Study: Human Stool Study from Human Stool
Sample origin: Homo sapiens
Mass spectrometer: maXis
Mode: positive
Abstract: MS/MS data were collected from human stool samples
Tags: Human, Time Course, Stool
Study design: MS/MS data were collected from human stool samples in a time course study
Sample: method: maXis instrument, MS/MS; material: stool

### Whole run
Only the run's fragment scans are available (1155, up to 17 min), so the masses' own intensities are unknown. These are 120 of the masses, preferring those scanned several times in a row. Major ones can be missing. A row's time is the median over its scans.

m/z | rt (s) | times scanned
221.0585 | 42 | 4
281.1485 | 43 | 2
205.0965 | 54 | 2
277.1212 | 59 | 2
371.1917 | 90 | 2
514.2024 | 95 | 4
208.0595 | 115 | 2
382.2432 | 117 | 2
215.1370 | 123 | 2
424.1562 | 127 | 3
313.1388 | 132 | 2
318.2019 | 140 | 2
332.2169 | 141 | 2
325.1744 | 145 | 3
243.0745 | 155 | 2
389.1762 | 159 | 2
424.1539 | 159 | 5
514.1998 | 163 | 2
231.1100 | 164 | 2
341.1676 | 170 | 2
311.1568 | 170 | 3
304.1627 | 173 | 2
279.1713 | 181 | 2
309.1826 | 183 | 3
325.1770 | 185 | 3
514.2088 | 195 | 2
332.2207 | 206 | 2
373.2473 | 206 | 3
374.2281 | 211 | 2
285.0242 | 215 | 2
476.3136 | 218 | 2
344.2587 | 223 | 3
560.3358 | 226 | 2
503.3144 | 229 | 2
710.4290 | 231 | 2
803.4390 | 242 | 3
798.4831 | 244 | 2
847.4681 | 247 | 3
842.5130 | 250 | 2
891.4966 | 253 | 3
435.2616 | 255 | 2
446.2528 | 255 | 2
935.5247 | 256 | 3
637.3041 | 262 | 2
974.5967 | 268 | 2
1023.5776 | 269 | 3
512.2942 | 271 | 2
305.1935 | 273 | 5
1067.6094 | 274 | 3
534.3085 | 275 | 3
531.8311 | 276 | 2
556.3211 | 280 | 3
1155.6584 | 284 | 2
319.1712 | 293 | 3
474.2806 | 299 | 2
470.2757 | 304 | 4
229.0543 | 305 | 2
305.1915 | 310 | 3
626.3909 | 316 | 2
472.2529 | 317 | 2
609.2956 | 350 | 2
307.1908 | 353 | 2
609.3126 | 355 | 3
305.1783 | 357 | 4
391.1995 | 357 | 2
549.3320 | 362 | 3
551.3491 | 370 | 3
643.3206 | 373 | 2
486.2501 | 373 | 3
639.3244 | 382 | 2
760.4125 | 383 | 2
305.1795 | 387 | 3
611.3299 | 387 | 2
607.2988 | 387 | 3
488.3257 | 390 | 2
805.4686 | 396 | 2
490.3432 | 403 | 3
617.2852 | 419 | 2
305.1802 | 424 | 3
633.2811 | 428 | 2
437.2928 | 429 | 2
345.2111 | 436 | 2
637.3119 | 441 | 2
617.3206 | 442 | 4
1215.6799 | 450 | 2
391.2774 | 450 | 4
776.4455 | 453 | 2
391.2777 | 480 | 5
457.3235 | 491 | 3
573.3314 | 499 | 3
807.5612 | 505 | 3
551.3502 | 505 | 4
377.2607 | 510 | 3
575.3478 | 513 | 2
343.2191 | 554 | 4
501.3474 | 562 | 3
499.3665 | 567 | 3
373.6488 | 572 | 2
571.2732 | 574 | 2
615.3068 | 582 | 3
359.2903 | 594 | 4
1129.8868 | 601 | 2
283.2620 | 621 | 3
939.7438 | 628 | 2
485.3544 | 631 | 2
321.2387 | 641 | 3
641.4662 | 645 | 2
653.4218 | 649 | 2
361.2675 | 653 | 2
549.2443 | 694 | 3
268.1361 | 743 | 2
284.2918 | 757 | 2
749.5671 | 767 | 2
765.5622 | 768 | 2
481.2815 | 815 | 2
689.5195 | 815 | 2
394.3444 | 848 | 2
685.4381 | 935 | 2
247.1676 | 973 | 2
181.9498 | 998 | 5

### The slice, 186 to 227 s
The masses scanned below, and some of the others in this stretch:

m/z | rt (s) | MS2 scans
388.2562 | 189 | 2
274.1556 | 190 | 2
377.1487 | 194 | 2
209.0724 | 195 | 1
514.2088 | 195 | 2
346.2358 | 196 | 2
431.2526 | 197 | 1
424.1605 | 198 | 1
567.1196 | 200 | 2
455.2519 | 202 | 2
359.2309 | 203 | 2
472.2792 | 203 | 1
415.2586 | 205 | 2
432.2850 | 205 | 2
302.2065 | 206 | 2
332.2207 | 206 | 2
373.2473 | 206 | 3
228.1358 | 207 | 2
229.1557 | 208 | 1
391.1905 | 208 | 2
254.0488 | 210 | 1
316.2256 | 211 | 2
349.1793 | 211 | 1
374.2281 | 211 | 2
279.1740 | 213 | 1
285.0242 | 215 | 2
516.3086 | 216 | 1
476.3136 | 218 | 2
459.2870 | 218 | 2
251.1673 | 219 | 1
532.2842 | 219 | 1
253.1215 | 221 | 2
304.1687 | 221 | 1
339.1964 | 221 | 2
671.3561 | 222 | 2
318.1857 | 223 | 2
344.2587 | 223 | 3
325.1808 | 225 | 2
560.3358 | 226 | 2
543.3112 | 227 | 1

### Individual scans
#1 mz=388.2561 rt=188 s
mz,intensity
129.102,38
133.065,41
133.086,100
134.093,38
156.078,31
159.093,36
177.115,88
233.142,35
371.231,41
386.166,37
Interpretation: Composition C16H38NO9+; not identified further. This scan alone may not settle the call.

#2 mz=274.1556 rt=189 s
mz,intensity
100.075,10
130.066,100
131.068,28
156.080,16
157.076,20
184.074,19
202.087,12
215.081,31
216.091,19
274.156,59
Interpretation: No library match. Candidate ion formulas, none certain: C15H20N3O2+ 0.85. Top candidate: [M+H]+ of C15H19N3O2. Assuming C15H20N3O2+: peaks explained: 215.081 C12H11N2O2+, 202.087 C12H12NO2+, 157.076 C10H9N2+, 156.080 C11H10N+, 130.066 C9H8N+, 100.075 C5H10NO+. Neutral losses: C3H9N to 215.081.

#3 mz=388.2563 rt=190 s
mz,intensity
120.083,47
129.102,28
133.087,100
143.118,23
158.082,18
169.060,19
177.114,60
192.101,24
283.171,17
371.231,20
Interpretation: Composition C16H38NO9+; not identified further. This scan alone may not settle the call.

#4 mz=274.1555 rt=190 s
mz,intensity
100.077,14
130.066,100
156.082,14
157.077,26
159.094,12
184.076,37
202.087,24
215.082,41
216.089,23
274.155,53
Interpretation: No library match. Candidate ion formulas, none certain: C15H20N3O2+ 0.86. Top candidate: [M+H]+ of C15H19N3O2. Assuming C15H20N3O2+: assigned product ions: 215.082 C12H11N2O2+, 202.087 C12H12NO2+, 184.076 C12H10NO+, 157.077 C10H9N2+, 156.082 C11H10N+, 130.066 C9H8N+, 100.077 C5H10NO+. Neutral losses: C3H9N to 215.082.

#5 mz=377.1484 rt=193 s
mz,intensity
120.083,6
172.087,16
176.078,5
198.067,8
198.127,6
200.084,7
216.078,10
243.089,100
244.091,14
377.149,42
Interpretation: Likely Riboflavin, Cc1cc2nc3c(=O)[nH]c(=O)nc-3n(CC(O)C(O)C(O)CO)c2cc1C (C17H20N4O6, [M+H]+). (p = 0.89). Class: Pteridines and derivatives.
Possible structures for C17H20N4O6 [M+H]+ (probability):
  89% Riboflavin, Cc1cc2nc3c(=O)[nH]c(=O)nc-3n(CC(O)C(O)C(O)CO)c2cc1C
  11% none of these
Peak assignments:
  172.087 C10H10N3+
  198.067 C11H8N3O+
  198.127 C14H16N+
  216.078 C11H10N3O2+
  377.149 C17H21N4O6+ precursor

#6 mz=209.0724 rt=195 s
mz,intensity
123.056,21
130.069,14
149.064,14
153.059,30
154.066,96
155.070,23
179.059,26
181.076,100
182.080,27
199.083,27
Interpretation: Composition C13H9N2O+; not identified further. This scan alone may not settle the call. Some main peaks are unassigned, so the spectrum may be mixed.

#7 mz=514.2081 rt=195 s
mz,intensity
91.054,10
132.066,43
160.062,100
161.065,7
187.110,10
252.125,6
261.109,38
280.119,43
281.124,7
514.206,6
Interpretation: [M+H]+ of C22H31N3O11; a weak lead is O=C(O)CN(CCN(CC(=O)O)CC(=O)O)CCN(CC(=O)O)C(COCc1ccccc1)C(=O)O or something close to it. (p = 0.53).
Possible structures for C22H31N3O11 [M+H]+ (probability):
  42% O=C(O)CN(CCN(CC(=O)O)CC(=O)O)CCN(CC(=O)O)C(COCc1ccccc1)C(=O)O
  58% none of these
Peak assignments:
  91.054 C7H7+
  132.066 C5H10NO3+
  160.062 C6H10NO4+
  252.125 C13H18NO4+
  280.119 C14H18NO5+
  514.206 C22H32N3O11+ precursor

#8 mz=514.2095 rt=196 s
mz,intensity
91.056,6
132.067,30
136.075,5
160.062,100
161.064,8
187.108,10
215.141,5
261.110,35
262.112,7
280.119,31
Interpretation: [M+H]+ of C22H31N3O11; a weak lead is O=C(O)CN(CCN(CC(=O)O)CC(=O)O)CCN(CC(=O)O)C(COCc1ccccc1)C(=O)O or something close to it. (p = 0.53). Class: Carboxylic acids and derivatives.
Possible structures for C22H31N3O11 [M+H]+ (probability):
  41% O=C(O)CN(CCN(CC(=O)O)CC(=O)O)CCN(CC(=O)O)C(COCc1ccccc1)C(=O)O
  59% none of these
Peak assignments:
  91.056 C7H7+
  132.067 C5H10NO3+
  136.075 C8H10NO+
  160.062 C6H10NO4+
  187.108 C8H15N2O3+
  280.119 C14H18NO5+

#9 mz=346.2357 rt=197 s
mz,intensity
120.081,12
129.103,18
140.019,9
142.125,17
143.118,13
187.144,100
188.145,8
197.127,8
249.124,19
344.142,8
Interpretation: Ion formula probably C21H32NO3+. This scan alone may not settle the call. Some main peaks are unassigned, so the spectrum may be mixed.

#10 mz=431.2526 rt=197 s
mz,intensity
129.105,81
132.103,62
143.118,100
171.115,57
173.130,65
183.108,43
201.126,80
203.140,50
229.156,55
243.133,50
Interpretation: Ion formula probably C19H35N4O7+. This spectrum alone may not be enough to confirm it. (p = 0.66).
Peak assignments:
  132.103 C6H14NO2+
  143.118 C7H15N2O+
  171.115 C8H15N2O2+
  173.130 C8H17N2O2+
  183.108 C4H15N4O4+
  201.126 C14H17O+
  203.140 C9H19N2O3+
  229.156 C11H21N2O3+
  243.133 C11H19N2O4+

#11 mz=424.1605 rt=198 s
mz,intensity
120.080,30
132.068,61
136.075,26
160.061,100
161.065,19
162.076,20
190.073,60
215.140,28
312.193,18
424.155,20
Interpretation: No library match. Formula: undetermined.

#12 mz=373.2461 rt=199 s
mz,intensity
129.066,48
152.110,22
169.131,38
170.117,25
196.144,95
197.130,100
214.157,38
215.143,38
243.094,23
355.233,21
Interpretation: Likely formula C17H32N4O5 ([M+H]+, ion C17H33N4O5+). (p = 0.82).
Peak assignments:
  129.066 C5H9N2O2+
  170.117 C9H16NO2+
  196.144 C10H18N3O+
  197.130 C10H17N2O2+
  215.143 C15H19O+
  355.233 C17H31N4O4+ (loss of H2O)

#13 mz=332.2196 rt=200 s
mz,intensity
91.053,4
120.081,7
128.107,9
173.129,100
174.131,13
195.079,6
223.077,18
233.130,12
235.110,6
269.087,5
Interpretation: Likely formula C15H29N3O5 ([M+H]+, ion C15H30N3O5+). This scan alone may not settle the call. (p = 0.71).
Possible structures for C15H29N3O5 [M+H]+ (probability):
  11% Ser-Ile-Ile, CCC(C)C(NC(=O)C(NC(=O)C(N)CO)C(C)CC)C(=O)O
  8% Ser-Leu-Leu, CC(C)CC(NC(=O)C(CC(C)C)NC(=O)C(N)CO)C(=O)O
  6% Ser-Ile-Leu, CCC(C)C(NC(=O)C(N)CO)C(=O)NC(CC(C)C)C(=O)O
  5% Thr-Val-Leu, CC(C)CC(NC(=O)C(NC(=O)C(N)C(C)O)C(C)C)C(=O)O
  5% Thr-Val-Ile, CCC(C)C(NC(=O)C(NC(=O)C(N)C(C)O)C(C)C)C(=O)O
  65% none of these
Peak assignments:
  91.053 C7H7+
  120.081 C8H10N+
  128.107 C7H14NO+
  173.129 C8H17N2O2+
  233.130 C13H17N2O2+

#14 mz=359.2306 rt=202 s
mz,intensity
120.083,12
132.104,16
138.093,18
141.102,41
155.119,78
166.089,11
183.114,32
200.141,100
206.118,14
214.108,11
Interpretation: [M+H]+ of C16H30N4O5; a weak lead is Asn-Ile-Leu, CCC(C)C(NC(=O)C(N)CC(N)=O)C(=O)NC(CC(C)C)C(=O)O or something close to it. This scan alone may not settle the call. (p = 0.51).
Peak assignments:
  138.093 C8H12NO+
  141.102 C7H13N2O+
  155.119 C8H15N2O+
  183.114 C9H15N2O2+
  214.108 C10H16NO4+

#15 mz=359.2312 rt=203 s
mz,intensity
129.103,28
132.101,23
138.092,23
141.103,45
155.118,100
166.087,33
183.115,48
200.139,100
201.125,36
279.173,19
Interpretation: [M+H]+ of C16H30N4O5; a weak lead is Asn-Ile-Leu, CCC(C)C(NC(=O)C(N)CC(N)=O)C(=O)NC(CC(C)C)C(=O)O or something close to it. (p = 0.51). Class: Polypeptides.
Peak assignments:
  129.103 C6H13N2O+
  132.101 C6H14NO2+
  138.092 C8H12NO+
  141.103 C7H13N2O+
  155.118 C8H15N2O+
  166.087 C9H12NO2+
  183.115 C9H15N2O2+
  200.139 C9H18N3O2+
  279.173 C15H23N2O3+

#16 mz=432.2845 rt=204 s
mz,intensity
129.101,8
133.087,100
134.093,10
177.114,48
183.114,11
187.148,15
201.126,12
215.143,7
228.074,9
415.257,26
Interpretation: [M+NH4]+ of C18H38O10; best candidate, uncertain: Nonaethylene glycol, OCCOCCOCCOCCOCCOCCOCCOCCOCCO. This scan alone may not settle the call. (p = 0.67).
Possible structures for C18H38O10 [M+NH4]+ (probability):
  67% Nonaethylene glycol, OCCOCCOCCOCCOCCOCCOCCOCCOCCO
  33% none of these
Peak assignments:
  133.087 C6H13O3+
  177.114 C8H17O4+
  187.148 C14H19+
  201.126 C14H17O+
  215.143 C15H19O+
  415.257 C18H39O10+ (loss of NH3)

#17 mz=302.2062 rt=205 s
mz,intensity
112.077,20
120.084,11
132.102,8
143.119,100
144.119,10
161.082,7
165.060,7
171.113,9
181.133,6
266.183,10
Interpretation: Ion formula probably C14H28N3O4+. (p = 0.67).
Possible structures for C14H27N3O4 [M+H]+ (probability):
  15% Gly-Ile-Ile, CCC(C)C(NC(=O)C(NC(=O)CN)C(C)CC)C(=O)O
  10% Gly-Leu-Ile, CCC(C)C(NC(=O)C(CC(C)C)NC(=O)CN)C(=O)O
  8% Ala-Val-Ile, CCC(C)C(NC(=O)C(NC(=O)C(C)N)C(C)C)C(=O)O
  7% Gly-Ile-Leu, CCC(C)C(NC(=O)CN)C(=O)NC(CC(C)C)C(=O)O
  60% none of these
Peak assignments:
  112.077 C6H10NO+
  132.102 C6H14NO2+
  143.119 C7H15N2O+
  161.082 C7H13O4+
  171.113 C8H15N2O2+
  181.133 C10H17N2O+
  266.183 C14H24N3O2+ (loss of 2 H2O)

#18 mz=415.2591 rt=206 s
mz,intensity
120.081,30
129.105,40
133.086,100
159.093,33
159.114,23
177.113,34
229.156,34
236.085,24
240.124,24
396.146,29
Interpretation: Appears at about the same time as scan 16, and the two masses fit one molecule, C18H38O10, as [M+NH4]+ there and [M+H]+ here. From this scan alone: Ion formula probably C19H35N4O6+. This ion alone may not settle the call. (p = 0.63).
Peak assignments:
  120.081 C8H10N+
  133.086 C6H13O3+
  159.093 C10H11N2+
  159.114 C7H15N2O2+
  236.085 C7H14N3O6+
  240.124 C12H18NO4+

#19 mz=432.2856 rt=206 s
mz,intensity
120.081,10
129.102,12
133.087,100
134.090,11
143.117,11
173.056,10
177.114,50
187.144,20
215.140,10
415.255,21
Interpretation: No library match. Candidate ion formulas, none certain: C24H38N3O4+ 0.76. Assuming C24H38N3O4+: assigned product ions: 415.255 C24H35N2O4+, 215.140 C10H19N2O3+, 187.144 C9H19N2O2+, 173.056 C6H9N2O4+, 143.117 C7H15N2O+, 129.102 C6H13N2O+, 120.081 C8H10N+.

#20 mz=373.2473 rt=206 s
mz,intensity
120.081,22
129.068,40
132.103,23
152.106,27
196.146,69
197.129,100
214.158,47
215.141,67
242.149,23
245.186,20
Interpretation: Likely formula C17H32N4O5 ([M+H]+, ion C17H33N4O5+). This scan alone may not settle the call. (p = 0.81).
Peak assignments:
  120.081 C8H10N+
  129.068 C5H9N2O2+
  132.103 C6H14NO2+
  152.106 C9H14NO+
  197.129 C10H17N2O2+
  214.158 C15H20N+
  242.149 C11H20N3O3+
  245.186 C12H25N2O3+

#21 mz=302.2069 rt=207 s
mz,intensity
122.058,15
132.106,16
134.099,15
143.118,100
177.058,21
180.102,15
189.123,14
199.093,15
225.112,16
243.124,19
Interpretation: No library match. Formula: undetermined.

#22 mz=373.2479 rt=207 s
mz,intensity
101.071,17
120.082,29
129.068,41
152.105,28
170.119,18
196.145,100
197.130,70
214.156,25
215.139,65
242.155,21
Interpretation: Likely formula C17H32N4O5 ([M+H]+, ion C17H33N4O5+). This scan alone may not settle the call. (p = 0.78).
Peak assignments:
  101.071 C4H9N2O+
  120.082 C8H10N+
  170.119 C9H16NO2+
  196.145 C10H18N3O+
  197.130 C10H17N2O2+
  214.156 C10H20N3O2+
  215.139 C10H19N2O3+
  242.155 C16H20NO+

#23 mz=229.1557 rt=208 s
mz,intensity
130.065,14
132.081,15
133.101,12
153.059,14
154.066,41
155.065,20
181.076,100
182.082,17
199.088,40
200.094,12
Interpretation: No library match. Formula: undetermined.

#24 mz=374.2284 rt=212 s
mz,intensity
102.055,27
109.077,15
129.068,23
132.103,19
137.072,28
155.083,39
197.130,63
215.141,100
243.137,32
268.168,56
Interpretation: Likely formula C17H31N3O6 ([M+H]+, ion C17H32N3O6+). (p = 0.84).
Peak assignments:
  102.055 C4H8NO2+
  109.077 C6H9N2+
  132.103 C6H14NO2+
  137.072 C7H9N2O+
  155.083 C7H11N2O2+
  243.137 C16H19O2+
  268.168 C13H22N3O3+

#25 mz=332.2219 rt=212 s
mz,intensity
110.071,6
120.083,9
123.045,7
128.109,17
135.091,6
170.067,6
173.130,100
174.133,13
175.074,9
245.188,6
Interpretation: Ion formula probably C20H30NO3+. Some main peaks are unassigned, so the spectrum may be mixed.

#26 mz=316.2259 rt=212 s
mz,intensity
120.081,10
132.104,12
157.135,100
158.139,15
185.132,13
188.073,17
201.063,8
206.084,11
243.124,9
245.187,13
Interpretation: Composition C20H30NO2+; not identified further. This scan alone may not settle the call. Some main peaks are unassigned, so the spectrum may be mixed.

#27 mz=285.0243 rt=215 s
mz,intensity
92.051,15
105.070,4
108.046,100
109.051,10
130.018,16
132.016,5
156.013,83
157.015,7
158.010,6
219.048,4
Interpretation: Likely Sulfachloropyridazine, Nc1ccc(S(=O)(=O)Nc2ccc(Cl)nn2)cc1 (C10H9ClN4O2S, [M+H]+). (p = 0.81). Class: Benzene and substituted derivatives.
Possible structures for C10H9ClN4O2S [M+H]+ (probability):
  81% Sulfachloropyridazine, Nc1ccc(S(=O)(=O)Nc2ccc(Cl)nn2)cc1
  6% Sulfaclozine, Nc1ccc(S(=O)(=O)Nc2cncc(Cl)n2)cc1
  13% none of these
Peak assignments:
  92.051 C6H6N+ from *c1ccc(N)cc1
  108.046 C6H6NO+
  156.013 C6H6NO2S+ from *S(=O)(=O)c1ccc(N)cc1

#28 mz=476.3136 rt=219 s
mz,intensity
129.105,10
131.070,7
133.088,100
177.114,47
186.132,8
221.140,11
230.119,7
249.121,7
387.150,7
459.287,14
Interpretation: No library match. Candidate ion formulas, none certain: C26H42N3O5+ 0.35. Neutral losses: NH3 to 459.287.

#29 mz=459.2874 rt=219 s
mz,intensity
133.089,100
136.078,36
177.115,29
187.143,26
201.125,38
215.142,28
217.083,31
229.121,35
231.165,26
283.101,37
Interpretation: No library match. Formula: undetermined.

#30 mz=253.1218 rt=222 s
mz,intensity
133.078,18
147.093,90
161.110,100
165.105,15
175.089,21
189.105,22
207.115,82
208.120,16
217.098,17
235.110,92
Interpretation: Composition C12H17N2O4+; not identified further. (p = 0.90). Class: Diazines.
Peak assignments:
  133.078 C8H9N2+
  147.093 C9H11N2+
  207.115 C11H15N2O2+ (loss of CH2O2)
  217.098 C12H13N2O2+ (loss of 2 H2O)
  235.110 C12H15N2O3+ (loss of H2O)

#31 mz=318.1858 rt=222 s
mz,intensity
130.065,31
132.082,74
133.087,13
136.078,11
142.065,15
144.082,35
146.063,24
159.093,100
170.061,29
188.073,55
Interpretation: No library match. Candidate ion formulas, none certain: C14H28N3O3S+ 0.74. Top candidate: [M+H]+ of C14H27N3O3S. Assuming C14H28N3O3S+: peaks explained: 188.073 C8H14NO2S+, 159.093 C10H11N2+, 146.063 C6H12NOS+, 142.065 C10H8N+, 136.078 C5H14NOS+, 130.065 C9H8N+.

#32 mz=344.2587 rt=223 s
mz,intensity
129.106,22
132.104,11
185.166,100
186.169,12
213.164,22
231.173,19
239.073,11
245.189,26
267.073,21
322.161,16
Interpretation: Ion formula probably C22H34NO2+. This scan alone may not settle the call. Some main peaks are unassigned, so the spectrum may be mixed.

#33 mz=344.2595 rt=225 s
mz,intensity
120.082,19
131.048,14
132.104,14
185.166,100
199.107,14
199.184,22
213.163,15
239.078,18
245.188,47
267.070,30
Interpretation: Ion formula probably C22H34NO2+. This scan alone may not settle the call. Some main peaks are unassigned, so the spectrum may be mixed.

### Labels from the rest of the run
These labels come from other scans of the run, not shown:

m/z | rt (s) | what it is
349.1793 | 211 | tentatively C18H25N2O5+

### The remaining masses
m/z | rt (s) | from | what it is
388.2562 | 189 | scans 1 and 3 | probably C16H38NO9+, in a PEG-type series, so probably a contaminant
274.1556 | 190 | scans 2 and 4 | not assigned
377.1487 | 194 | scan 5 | likely Riboflavin, C17H20N4O6 [M+H]+
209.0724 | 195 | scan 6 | probably C13H9N2O+ (the spectrum may be mixed)
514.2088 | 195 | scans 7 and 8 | tentatively O=C(O)CN(CCN(CC(=O)O)CC(=O)O)CCN(CC(=O)O)C(COCc1ccccc1)C(=O)O or an isomer, C22H31N3O11 [M+H]+
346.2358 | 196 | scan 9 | tentatively C21H32NO3+ (the spectrum may be mixed)
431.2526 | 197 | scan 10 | tentatively C19H35N4O7+
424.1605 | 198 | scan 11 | not assigned
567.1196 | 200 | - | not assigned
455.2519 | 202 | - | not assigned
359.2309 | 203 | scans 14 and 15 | tentatively Asn-Ile-Leu or an isomer, C16H30N4O5 [M+H]+
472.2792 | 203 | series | likely a PEG-type polymer or detergent, in a series 44.026 Da apart in neutral mass
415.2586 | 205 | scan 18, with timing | tentatively C19H35N4O6+, though it may just be [M+H]+ of the molecule that gives 432.2850 (tentatively Nonaethylene glycol), usually a lab contaminant
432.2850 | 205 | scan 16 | tentatively Nonaethylene glycol, C18H38O10 [M+NH4]+, usually a lab contaminant
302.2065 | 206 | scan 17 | tentatively C14H28N3O4+
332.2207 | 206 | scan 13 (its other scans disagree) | probably C15H29N3O5 [M+H]+
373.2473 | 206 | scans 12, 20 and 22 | probably C17H32N4O5 [M+H]+
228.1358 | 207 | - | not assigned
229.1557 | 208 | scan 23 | not assigned
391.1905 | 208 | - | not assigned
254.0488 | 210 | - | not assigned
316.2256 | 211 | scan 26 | probably C20H30NO2+ (the spectrum may be mixed)
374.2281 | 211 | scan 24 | probably C17H31N3O6 [M+H]+
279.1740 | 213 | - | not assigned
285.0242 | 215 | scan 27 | likely Sulfachloropyridazine, C10H9ClN4O2S [M+H]+, often an added standard
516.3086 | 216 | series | likely a PEG-type polymer or detergent, in a series 44.026 Da apart in neutral mass
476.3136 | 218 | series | likely a PEG-type polymer or detergent, in a series 44.026 Da apart in neutral mass
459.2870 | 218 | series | likely a PEG-type polymer or detergent, in a series 44.026 Da apart in neutral mass
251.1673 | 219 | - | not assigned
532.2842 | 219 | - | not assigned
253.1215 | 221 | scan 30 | C12H17N2O4+
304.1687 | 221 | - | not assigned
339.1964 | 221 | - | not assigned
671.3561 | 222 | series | likely a PEG-type polymer or detergent, in a series 44.026 Da apart in neutral mass
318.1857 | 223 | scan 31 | not assigned
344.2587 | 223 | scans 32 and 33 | tentatively C22H34NO2+ (the spectrum may be mixed)
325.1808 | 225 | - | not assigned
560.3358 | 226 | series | likely a PEG-type polymer or detergent, in a series 44.026 Da apart in neutral mass
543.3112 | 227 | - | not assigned